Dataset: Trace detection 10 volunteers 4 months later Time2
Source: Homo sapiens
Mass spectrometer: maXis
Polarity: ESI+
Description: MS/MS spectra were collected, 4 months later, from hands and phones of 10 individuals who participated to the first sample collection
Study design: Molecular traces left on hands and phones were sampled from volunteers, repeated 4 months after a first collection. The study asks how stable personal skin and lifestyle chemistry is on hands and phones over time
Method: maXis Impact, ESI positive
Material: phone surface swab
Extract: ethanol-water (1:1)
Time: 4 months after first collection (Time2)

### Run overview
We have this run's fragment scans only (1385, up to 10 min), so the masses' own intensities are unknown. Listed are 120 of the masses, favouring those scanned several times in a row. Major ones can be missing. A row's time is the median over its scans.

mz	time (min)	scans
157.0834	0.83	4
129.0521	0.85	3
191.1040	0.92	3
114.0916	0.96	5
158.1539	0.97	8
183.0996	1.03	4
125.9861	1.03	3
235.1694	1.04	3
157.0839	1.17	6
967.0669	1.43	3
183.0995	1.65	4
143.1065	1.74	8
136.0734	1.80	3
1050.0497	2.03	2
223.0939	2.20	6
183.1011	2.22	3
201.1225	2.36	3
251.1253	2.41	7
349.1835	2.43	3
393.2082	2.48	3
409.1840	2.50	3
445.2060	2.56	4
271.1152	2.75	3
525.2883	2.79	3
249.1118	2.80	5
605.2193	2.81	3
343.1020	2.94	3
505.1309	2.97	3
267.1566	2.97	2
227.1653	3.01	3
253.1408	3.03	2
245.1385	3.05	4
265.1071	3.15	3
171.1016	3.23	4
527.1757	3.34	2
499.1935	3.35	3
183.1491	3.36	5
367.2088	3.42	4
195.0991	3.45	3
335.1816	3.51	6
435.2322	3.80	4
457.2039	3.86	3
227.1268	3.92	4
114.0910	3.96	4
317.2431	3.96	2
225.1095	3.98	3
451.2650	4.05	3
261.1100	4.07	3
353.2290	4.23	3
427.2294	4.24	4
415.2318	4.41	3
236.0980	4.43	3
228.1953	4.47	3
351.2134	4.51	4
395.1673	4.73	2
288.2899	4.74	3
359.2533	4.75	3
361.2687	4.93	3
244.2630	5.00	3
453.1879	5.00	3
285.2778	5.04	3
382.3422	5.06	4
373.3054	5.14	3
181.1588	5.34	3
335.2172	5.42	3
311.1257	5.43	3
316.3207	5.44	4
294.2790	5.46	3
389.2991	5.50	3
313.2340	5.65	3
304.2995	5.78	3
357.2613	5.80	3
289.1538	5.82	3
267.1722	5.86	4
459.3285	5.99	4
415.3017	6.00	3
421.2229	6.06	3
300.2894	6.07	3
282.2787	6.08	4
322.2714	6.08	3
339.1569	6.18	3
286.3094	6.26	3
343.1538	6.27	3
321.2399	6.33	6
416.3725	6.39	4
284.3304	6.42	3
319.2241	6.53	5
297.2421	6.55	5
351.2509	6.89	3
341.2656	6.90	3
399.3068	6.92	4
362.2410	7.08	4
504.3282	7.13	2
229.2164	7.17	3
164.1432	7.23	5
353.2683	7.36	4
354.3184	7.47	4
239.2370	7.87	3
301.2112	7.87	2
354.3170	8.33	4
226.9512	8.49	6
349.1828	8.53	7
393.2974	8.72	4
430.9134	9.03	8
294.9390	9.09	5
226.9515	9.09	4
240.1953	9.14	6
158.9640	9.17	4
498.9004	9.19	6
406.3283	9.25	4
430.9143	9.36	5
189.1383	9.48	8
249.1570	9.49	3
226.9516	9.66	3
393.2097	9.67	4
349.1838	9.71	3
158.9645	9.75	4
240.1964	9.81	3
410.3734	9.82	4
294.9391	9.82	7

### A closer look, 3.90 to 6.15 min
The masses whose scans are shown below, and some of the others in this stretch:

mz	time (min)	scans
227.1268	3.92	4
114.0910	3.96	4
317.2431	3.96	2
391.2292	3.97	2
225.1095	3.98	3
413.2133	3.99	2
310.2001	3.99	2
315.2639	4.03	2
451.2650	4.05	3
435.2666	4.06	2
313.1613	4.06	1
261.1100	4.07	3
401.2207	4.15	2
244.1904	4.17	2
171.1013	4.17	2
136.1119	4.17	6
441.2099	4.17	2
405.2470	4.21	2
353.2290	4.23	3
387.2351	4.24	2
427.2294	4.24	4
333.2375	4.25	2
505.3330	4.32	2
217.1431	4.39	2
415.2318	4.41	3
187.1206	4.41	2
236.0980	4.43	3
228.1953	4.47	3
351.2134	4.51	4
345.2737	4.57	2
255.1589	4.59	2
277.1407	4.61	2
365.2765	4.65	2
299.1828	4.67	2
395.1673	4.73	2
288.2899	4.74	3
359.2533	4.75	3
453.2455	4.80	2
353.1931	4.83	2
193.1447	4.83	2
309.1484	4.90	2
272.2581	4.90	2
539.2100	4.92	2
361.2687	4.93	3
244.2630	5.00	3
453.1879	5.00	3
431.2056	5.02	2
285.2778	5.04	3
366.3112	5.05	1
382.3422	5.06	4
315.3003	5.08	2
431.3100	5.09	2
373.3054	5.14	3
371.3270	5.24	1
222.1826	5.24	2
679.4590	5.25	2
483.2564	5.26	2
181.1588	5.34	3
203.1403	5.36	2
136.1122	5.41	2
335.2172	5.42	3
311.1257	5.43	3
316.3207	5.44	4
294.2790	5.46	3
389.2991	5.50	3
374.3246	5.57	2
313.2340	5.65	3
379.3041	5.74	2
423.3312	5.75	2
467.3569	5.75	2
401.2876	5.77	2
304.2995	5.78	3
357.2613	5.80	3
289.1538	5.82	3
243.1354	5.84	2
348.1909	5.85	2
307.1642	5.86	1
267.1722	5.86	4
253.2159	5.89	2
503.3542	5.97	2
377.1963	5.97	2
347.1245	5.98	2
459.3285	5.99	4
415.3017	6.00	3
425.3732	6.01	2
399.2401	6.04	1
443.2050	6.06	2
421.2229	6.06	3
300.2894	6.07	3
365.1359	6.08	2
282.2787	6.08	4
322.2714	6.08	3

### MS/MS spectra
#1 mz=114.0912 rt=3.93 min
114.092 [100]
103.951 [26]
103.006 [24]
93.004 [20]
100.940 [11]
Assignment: Ion formula probably C6H12NO+.

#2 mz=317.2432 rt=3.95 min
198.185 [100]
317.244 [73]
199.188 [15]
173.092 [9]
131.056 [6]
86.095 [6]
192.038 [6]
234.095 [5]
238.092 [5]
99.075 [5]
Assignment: Tentatively 2-[2-(decanoylamino)ethyl-(2-hydroxyethyl)amino]acetic acid, CCCCCCCCCC(=O)NCCN(CCO)CC(=O)O (C16H32N2O4, [M+H]+). A better scan would help confirm this. Confidence 0.69.
Ranked candidates for C16H32N2O4 [M+H]+: 0.69 2-[2-(decanoylamino)ethyl-(2-hydroxyethyl)amino]acetic acid, CCCCCCCCCC(=O)NCCN(CCO)CC(=O)O; 0.31 other
Peak assignments: 317.244 C16H33N2O4+ precursor; 198.185 C12H24NO+; 173.092 C7H13N2O3+; 86.095 C5H12N+

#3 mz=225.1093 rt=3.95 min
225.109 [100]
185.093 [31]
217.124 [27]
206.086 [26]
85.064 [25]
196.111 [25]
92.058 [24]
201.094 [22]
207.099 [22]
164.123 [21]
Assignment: Ion formula probably C10H18NaO4+. Another ion of the same compound would help confirm this. Much of the strong signal is not assigned to this ion.

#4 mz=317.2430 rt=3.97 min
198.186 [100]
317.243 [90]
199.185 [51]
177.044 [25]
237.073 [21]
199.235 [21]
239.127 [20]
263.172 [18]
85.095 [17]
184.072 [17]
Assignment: Ion formula probably C16H33N2O4+. A better scan would help confirm this. Much of the strong signal is not assigned to this ion.

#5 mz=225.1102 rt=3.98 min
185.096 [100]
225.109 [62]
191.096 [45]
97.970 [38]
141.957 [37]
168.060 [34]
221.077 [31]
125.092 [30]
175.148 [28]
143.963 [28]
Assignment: Ion formula probably C10H18NaO4+. Another ion of the same compound would help confirm this. Much of the strong signal is not assigned to this ion.

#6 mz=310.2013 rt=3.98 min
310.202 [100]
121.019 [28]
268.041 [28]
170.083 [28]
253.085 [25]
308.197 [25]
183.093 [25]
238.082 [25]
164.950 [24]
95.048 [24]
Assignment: Ion formula probably C17H28NO4+. A better scan would help confirm this. Much of the strong signal is not assigned to this ion.

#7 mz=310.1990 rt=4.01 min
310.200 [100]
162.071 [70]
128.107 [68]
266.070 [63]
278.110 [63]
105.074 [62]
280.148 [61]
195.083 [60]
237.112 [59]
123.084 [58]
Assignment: Ion formula probably C17H28NO4+. A better scan would help confirm this. Much of the strong signal is not assigned to this ion.

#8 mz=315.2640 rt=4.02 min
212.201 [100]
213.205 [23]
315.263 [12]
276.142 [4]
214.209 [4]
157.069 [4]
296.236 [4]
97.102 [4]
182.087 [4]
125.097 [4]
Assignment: The ion is C17H35N2O3+. A better scan would help confirm this. Confidence 0.93.
Ranked candidates for C17H34N2O3 [M+H]+: 0.43 2-[3-(decanoylamino)propyl-dimethylazaniumyl]acetate, CCCCCCCCCC(=O)NCCC[N+](C)(C)CC(=O)[O-]; 0.57 other
Peak assignments: 315.263 C17H35N2O3+ precursor; 212.201 C13H26NO+

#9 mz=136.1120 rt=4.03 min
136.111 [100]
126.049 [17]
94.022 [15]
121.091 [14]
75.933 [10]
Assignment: Ion formula probably C9H14N+. A better scan would help confirm this.

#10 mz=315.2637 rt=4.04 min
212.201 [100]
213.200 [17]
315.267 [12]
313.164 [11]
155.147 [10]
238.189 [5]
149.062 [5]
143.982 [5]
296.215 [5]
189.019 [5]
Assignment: The ion is C17H35N2O3+. A better scan would help confirm this. Confidence 0.93.
Ranked candidates for C17H34N2O3 [M+H]+: 0.43 2-[3-(decanoylamino)propyl-dimethylazaniumyl]acetate, CCCCCCCCCC(=O)NCCC[N+](C)(C)CC(=O)[O-]; 0.57 other
Peak assignments: 315.267 C17H35N2O3+ precursor; 212.201 C13H26NO+

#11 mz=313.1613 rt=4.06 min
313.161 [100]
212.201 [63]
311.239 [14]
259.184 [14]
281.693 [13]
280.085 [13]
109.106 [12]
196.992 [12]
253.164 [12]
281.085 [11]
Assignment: Ion formula probably C14H26NaO6+. Another ion of the same compound would help confirm this. Much of the strong signal is not assigned to this ion.

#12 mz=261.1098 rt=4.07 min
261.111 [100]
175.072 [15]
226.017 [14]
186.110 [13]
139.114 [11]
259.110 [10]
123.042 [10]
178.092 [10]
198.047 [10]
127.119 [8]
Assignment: Ion formula probably C13H18NaO4+. Another ion of the same compound would help confirm this.

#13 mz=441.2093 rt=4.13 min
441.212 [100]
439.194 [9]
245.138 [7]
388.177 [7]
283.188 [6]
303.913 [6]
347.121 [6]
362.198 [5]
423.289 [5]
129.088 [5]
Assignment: Ion formula probably C20H34NaO9+. Another ion of the same compound would help confirm this.

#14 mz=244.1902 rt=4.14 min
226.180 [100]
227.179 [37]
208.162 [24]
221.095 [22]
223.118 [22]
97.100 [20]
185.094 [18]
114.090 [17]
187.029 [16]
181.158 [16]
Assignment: Ion formula probably C13H26NO3+. Much of the strong signal is not assigned to this ion.

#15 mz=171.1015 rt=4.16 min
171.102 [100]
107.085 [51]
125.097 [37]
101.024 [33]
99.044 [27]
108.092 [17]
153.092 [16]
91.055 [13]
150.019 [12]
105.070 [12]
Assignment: The ion is C9H15O3+. Confidence 0.97.
Peak assignments: 171.102 C9H15O3+ precursor; 153.092 C9H13O2+ (loss of H2O); 125.097 C8H13O+ (loss of CH2O2); 107.085 C8H11+ (loss of CH2O2 + H2O); 105.070 C8H9+; 101.024 C4H5O3+ (loss of C5H10); 99.044 C5H7O2+ (loss of C4H8O); 91.055 C7H7+

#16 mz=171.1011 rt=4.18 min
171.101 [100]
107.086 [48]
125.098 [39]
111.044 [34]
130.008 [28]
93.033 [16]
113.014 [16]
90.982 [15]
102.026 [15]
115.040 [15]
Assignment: Ion formula probably C9H15O3+.

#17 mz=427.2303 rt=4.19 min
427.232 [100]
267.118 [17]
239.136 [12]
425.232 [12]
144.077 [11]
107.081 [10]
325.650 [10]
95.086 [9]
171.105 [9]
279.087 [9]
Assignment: Ion formula probably C20H36NaO8+. Another ion of the same compound would help confirm this.

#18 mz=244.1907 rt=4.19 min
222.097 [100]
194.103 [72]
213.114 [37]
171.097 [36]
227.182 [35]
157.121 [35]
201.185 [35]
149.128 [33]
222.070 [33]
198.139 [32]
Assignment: Ion formula probably C13H26NO3+. Much of the strong signal is not assigned to this ion.

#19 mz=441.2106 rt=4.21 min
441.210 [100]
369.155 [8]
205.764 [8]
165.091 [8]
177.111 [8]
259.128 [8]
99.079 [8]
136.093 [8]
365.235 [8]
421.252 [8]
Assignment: Ion formula probably C20H34NaO9+. Another ion of the same compound would help confirm this.

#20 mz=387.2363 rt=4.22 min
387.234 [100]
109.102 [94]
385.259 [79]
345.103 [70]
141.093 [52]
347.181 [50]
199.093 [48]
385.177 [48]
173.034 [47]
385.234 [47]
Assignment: Ion formula probably C20H35O7+. Another ion of the same compound would help confirm this. Much of the strong signal is not assigned to this ion.

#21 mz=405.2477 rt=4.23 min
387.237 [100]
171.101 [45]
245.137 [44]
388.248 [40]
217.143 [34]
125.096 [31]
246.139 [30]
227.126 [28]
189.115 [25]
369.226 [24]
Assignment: Ion formula probably C20H37O8+.
Peak assignments: 387.237 C20H35O7+ (loss of H2O); 369.226 C20H33O6+ (loss of 2 H2O); 245.137 C12H21O5+; 227.126 C12H19O4+; 217.143 C11H21O4+; 171.101 C9H15O3+; 125.096 C8H13O+

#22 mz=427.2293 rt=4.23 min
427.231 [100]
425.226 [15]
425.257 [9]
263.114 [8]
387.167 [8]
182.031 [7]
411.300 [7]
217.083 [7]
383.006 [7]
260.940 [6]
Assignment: The ion is C20H36NaO8+. Another ion of the same compound would help confirm this.

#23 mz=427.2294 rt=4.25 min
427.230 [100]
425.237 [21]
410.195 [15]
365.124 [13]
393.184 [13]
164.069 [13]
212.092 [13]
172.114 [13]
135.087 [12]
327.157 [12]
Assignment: The ion is C20H36NaO8+. Another ion of the same compound would help confirm this.

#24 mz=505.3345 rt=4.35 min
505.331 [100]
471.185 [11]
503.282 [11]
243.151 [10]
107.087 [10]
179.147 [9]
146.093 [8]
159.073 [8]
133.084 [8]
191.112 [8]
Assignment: Ion formula probably C24H50NaO9+. Another ion of the same compound would help confirm this.

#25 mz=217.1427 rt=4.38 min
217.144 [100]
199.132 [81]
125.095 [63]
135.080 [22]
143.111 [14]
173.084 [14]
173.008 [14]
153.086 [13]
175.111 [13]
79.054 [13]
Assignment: Ion C11H21O4+, likely [M+H]+ of C11H20O4; structure open. Confidence 0.77.
Peak assignments: 217.144 C11H21O4+ precursor; 199.132 C11H19O3+ (loss of H2O); 135.080 C9H11O+; 125.095 C8H13O+ (loss of C3H8O3); 79.054 C6H7+

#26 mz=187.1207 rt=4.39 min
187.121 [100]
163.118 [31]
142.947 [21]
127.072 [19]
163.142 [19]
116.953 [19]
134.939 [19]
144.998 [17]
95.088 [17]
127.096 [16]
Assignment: The ion is C10H16N2Na+. Another ion of the same compound would help confirm this. Much of the strong signal is not assigned to this ion.

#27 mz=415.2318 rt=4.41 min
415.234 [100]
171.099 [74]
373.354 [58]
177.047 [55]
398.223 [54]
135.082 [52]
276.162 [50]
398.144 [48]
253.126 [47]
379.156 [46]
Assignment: Ion formula probably C21H35O8+. Another ion of the same compound would help confirm this. Much of the strong signal is not assigned to this ion.

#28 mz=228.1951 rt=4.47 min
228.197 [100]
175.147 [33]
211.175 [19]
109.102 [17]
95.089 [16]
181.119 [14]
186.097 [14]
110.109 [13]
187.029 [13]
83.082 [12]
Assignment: Ion formula probably C13H26NO2+. Much of the strong signal is not assigned to this ion.

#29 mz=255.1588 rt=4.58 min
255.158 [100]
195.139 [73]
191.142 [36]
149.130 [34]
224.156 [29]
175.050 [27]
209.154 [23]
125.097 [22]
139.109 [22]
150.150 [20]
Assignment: Ion formula probably C14H23O4+.

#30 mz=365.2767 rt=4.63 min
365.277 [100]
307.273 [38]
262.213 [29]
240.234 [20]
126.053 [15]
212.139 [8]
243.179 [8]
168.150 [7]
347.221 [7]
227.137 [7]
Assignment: Lauramidopropyl betaine, CCCCCCCCCCCC(=O)NCCC[N+](C)(C)CC(=O)[O-] or a close isomer (C19H38N2O3, [M+Na]+). Confidence 1.00.
Peak assignments: 365.277 C19H38N2NaO3+ precursor; 262.213 C15H29NNaO+; 240.234 C15H30NO+

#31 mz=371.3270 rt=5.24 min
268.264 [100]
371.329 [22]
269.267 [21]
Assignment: Ion formula probably C21H43N2O3+. Confidence 0.77.
Peak assignments: 371.329 C21H43N2O3+ precursor; 268.264 C17H34NO+

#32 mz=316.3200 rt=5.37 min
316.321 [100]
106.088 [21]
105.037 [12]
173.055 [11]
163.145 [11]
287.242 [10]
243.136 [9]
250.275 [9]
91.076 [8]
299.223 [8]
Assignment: Ion formula probably C19H42NO2+. A better scan would help confirm this.

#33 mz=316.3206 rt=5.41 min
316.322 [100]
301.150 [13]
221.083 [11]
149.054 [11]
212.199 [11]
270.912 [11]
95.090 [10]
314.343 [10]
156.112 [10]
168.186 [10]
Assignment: Ion formula probably C19H42NO2+. A better scan would help confirm this.

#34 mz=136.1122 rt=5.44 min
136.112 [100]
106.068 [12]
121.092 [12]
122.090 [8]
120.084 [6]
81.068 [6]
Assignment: The ion is C9H14N+.

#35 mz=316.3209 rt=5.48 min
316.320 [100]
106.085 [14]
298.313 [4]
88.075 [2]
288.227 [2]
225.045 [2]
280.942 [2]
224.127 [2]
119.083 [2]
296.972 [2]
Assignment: Ion formula probably C19H42NO2+.

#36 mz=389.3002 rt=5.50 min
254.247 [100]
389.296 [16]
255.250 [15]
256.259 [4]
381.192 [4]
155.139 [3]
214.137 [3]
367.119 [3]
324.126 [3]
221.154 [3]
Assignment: Ion formula probably C20H41N2O5+. Confidence 0.55.
Peak assignments: 389.296 C20H41N2O5+ precursor; 254.247 C16H32NO+

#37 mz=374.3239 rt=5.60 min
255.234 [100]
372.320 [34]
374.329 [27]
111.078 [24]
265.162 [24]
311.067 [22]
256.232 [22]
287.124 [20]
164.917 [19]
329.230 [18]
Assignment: Ion formula probably C21H44NO4+. A better scan would help confirm this. Much of the strong signal is not assigned to this ion.

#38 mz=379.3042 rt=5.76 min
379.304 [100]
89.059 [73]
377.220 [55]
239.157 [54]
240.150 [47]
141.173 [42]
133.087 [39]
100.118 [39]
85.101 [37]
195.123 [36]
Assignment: Ion formula probably C20H43O6+. A better scan would help confirm this. Much of the strong signal is not assigned to this ion.

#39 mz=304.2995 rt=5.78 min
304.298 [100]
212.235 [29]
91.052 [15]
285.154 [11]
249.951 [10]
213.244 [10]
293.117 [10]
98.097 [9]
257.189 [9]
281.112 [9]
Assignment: Tentatively Benzododecinium, CCCCCCCCCCCC[N+](C)(C)Cc1ccccc1 or a related isomer (C21H38N, [M]+).

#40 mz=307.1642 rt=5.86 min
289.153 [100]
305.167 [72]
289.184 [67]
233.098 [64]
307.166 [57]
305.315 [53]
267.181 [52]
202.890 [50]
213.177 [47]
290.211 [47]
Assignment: Ion formula probably C12H29NaO5P+. Another ion of the same compound would help confirm this. Much of the strong signal is not assigned to this ion.

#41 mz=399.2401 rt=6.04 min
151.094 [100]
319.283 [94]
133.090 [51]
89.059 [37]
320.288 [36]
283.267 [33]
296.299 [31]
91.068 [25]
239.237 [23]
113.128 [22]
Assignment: Ion formula probably C18H39O7S+. Much of the strong signal is not assigned to this ion.

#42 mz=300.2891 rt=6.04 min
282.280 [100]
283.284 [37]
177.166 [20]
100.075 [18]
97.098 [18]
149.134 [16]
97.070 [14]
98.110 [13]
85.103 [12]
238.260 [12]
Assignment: The ion is C18H38NO2+. Confidence 0.99.
Peak assignments: 282.280 C18H36NO+ (loss of H2O); 100.075 C5H10NO+; 85.103 C6H13+

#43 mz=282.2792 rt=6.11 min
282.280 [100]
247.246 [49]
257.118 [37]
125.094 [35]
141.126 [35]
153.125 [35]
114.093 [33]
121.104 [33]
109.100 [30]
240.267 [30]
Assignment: Ion formula probably C18H36NO+. Much of the strong signal is not assigned to this ion.

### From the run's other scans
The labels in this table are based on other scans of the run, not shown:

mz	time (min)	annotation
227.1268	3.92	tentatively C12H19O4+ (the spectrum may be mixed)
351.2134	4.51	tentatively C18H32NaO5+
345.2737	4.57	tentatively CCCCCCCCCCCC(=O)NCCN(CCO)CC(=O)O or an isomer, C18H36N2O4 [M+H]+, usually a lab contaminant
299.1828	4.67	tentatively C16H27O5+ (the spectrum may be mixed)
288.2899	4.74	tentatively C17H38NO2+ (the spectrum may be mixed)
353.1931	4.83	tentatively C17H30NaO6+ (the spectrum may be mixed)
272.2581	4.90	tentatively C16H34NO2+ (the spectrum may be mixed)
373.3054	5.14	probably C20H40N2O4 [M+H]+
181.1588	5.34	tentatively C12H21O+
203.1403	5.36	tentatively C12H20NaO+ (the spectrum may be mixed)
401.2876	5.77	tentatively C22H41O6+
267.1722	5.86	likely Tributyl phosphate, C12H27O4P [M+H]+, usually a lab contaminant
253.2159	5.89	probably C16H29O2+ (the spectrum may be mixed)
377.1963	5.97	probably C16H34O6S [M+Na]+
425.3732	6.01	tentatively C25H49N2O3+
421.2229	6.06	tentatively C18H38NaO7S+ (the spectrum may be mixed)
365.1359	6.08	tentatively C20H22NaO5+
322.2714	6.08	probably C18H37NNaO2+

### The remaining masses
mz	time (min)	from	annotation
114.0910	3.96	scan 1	tentatively C6H12NO+
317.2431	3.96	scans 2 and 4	tentatively 2-[2-(decanoylamino)ethyl-(2-hydroxyethyl)amino]acetic acid, C16H32N2O4 [M+H]+, usually a lab contaminant
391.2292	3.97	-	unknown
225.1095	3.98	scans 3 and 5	tentatively C10H18NaO4+ (the spectrum may be mixed)
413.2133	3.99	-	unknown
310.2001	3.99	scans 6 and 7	tentatively C17H28NO4+ (the spectrum may be mixed)
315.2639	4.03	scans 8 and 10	probably C17H35N2O3+
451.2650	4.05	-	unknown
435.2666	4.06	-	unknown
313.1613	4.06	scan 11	tentatively C14H26NaO6+ (the spectrum may be mixed)
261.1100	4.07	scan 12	tentatively C13H18NaO4+
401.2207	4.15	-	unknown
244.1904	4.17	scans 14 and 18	tentatively C13H26NO3+ (the spectrum may be mixed)
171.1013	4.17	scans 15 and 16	C9H15O3+
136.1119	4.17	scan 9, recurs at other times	tentatively C9H14N+ (perhaps background, or a peak's tail)
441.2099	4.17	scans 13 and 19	tentatively C20H34NaO9+
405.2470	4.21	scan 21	tentatively C20H37O8+
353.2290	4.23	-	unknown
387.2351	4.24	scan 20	tentatively C20H35O7+ (the spectrum may be mixed)
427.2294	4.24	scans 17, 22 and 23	tentatively C20H36NaO8+
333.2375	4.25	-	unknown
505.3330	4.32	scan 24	tentatively C24H50NaO9+
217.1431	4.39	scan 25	probably C11H20O4 [M+H]+
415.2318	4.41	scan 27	tentatively C21H35O8+ (the spectrum may be mixed)
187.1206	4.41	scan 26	probably C10H16N2Na+ (the spectrum may be mixed)
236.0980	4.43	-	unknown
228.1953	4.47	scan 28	tentatively C13H26NO2+ (the spectrum may be mixed)
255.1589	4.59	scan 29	tentatively C14H23O4+
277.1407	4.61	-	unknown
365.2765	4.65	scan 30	Lauramidopropyl betaine or an isomer, C19H38N2O3 [M+Na]+, usually a lab contaminant
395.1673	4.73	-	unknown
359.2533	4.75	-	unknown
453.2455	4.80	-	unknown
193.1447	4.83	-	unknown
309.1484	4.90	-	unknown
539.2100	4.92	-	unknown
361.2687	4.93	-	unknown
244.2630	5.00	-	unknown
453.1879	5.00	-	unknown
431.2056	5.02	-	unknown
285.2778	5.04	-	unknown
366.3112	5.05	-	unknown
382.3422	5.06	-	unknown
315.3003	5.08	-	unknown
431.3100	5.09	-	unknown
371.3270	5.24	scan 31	tentatively C21H43N2O3+
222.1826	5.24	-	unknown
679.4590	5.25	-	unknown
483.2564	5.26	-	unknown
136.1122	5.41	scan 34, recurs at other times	probably C9H14N+ (perhaps background, or a peak's tail)
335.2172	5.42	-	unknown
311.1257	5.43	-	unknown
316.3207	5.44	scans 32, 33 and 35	tentatively C19H42NO2+
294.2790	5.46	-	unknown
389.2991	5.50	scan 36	tentatively C20H41N2O5+
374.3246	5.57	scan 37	tentatively C21H44NO4+ (the spectrum may be mixed)
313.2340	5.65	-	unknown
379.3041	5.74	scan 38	tentatively C20H43O6+ (the spectrum may be mixed)
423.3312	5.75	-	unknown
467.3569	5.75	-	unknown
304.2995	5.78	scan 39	tentatively Benzododecinium or an isomer, C21H38N [M]+, usually a lab contaminant
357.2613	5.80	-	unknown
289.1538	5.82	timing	probably [M+Na]+ of the molecule that gives 267.1722 (likely Tributyl phosphate), usually a lab contaminant
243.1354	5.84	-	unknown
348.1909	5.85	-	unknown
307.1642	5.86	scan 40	tentatively C12H29NaO5P+ (the spectrum may be mixed)
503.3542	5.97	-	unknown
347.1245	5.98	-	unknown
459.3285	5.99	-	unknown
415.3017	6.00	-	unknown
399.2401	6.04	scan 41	tentatively C18H39O7S+ (the spectrum may be mixed)
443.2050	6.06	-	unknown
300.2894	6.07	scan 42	C18H38NO2+
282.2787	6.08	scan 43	tentatively C18H36NO+ (the spectrum may be mixed)

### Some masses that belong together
- At 5.86 min, 2 masses probably come from one molecule, likely Tributyl phosphate (C12H27O4P), usually a lab contaminant: 267.1722 [M+H]+ and 289.1538 [M+Na]+.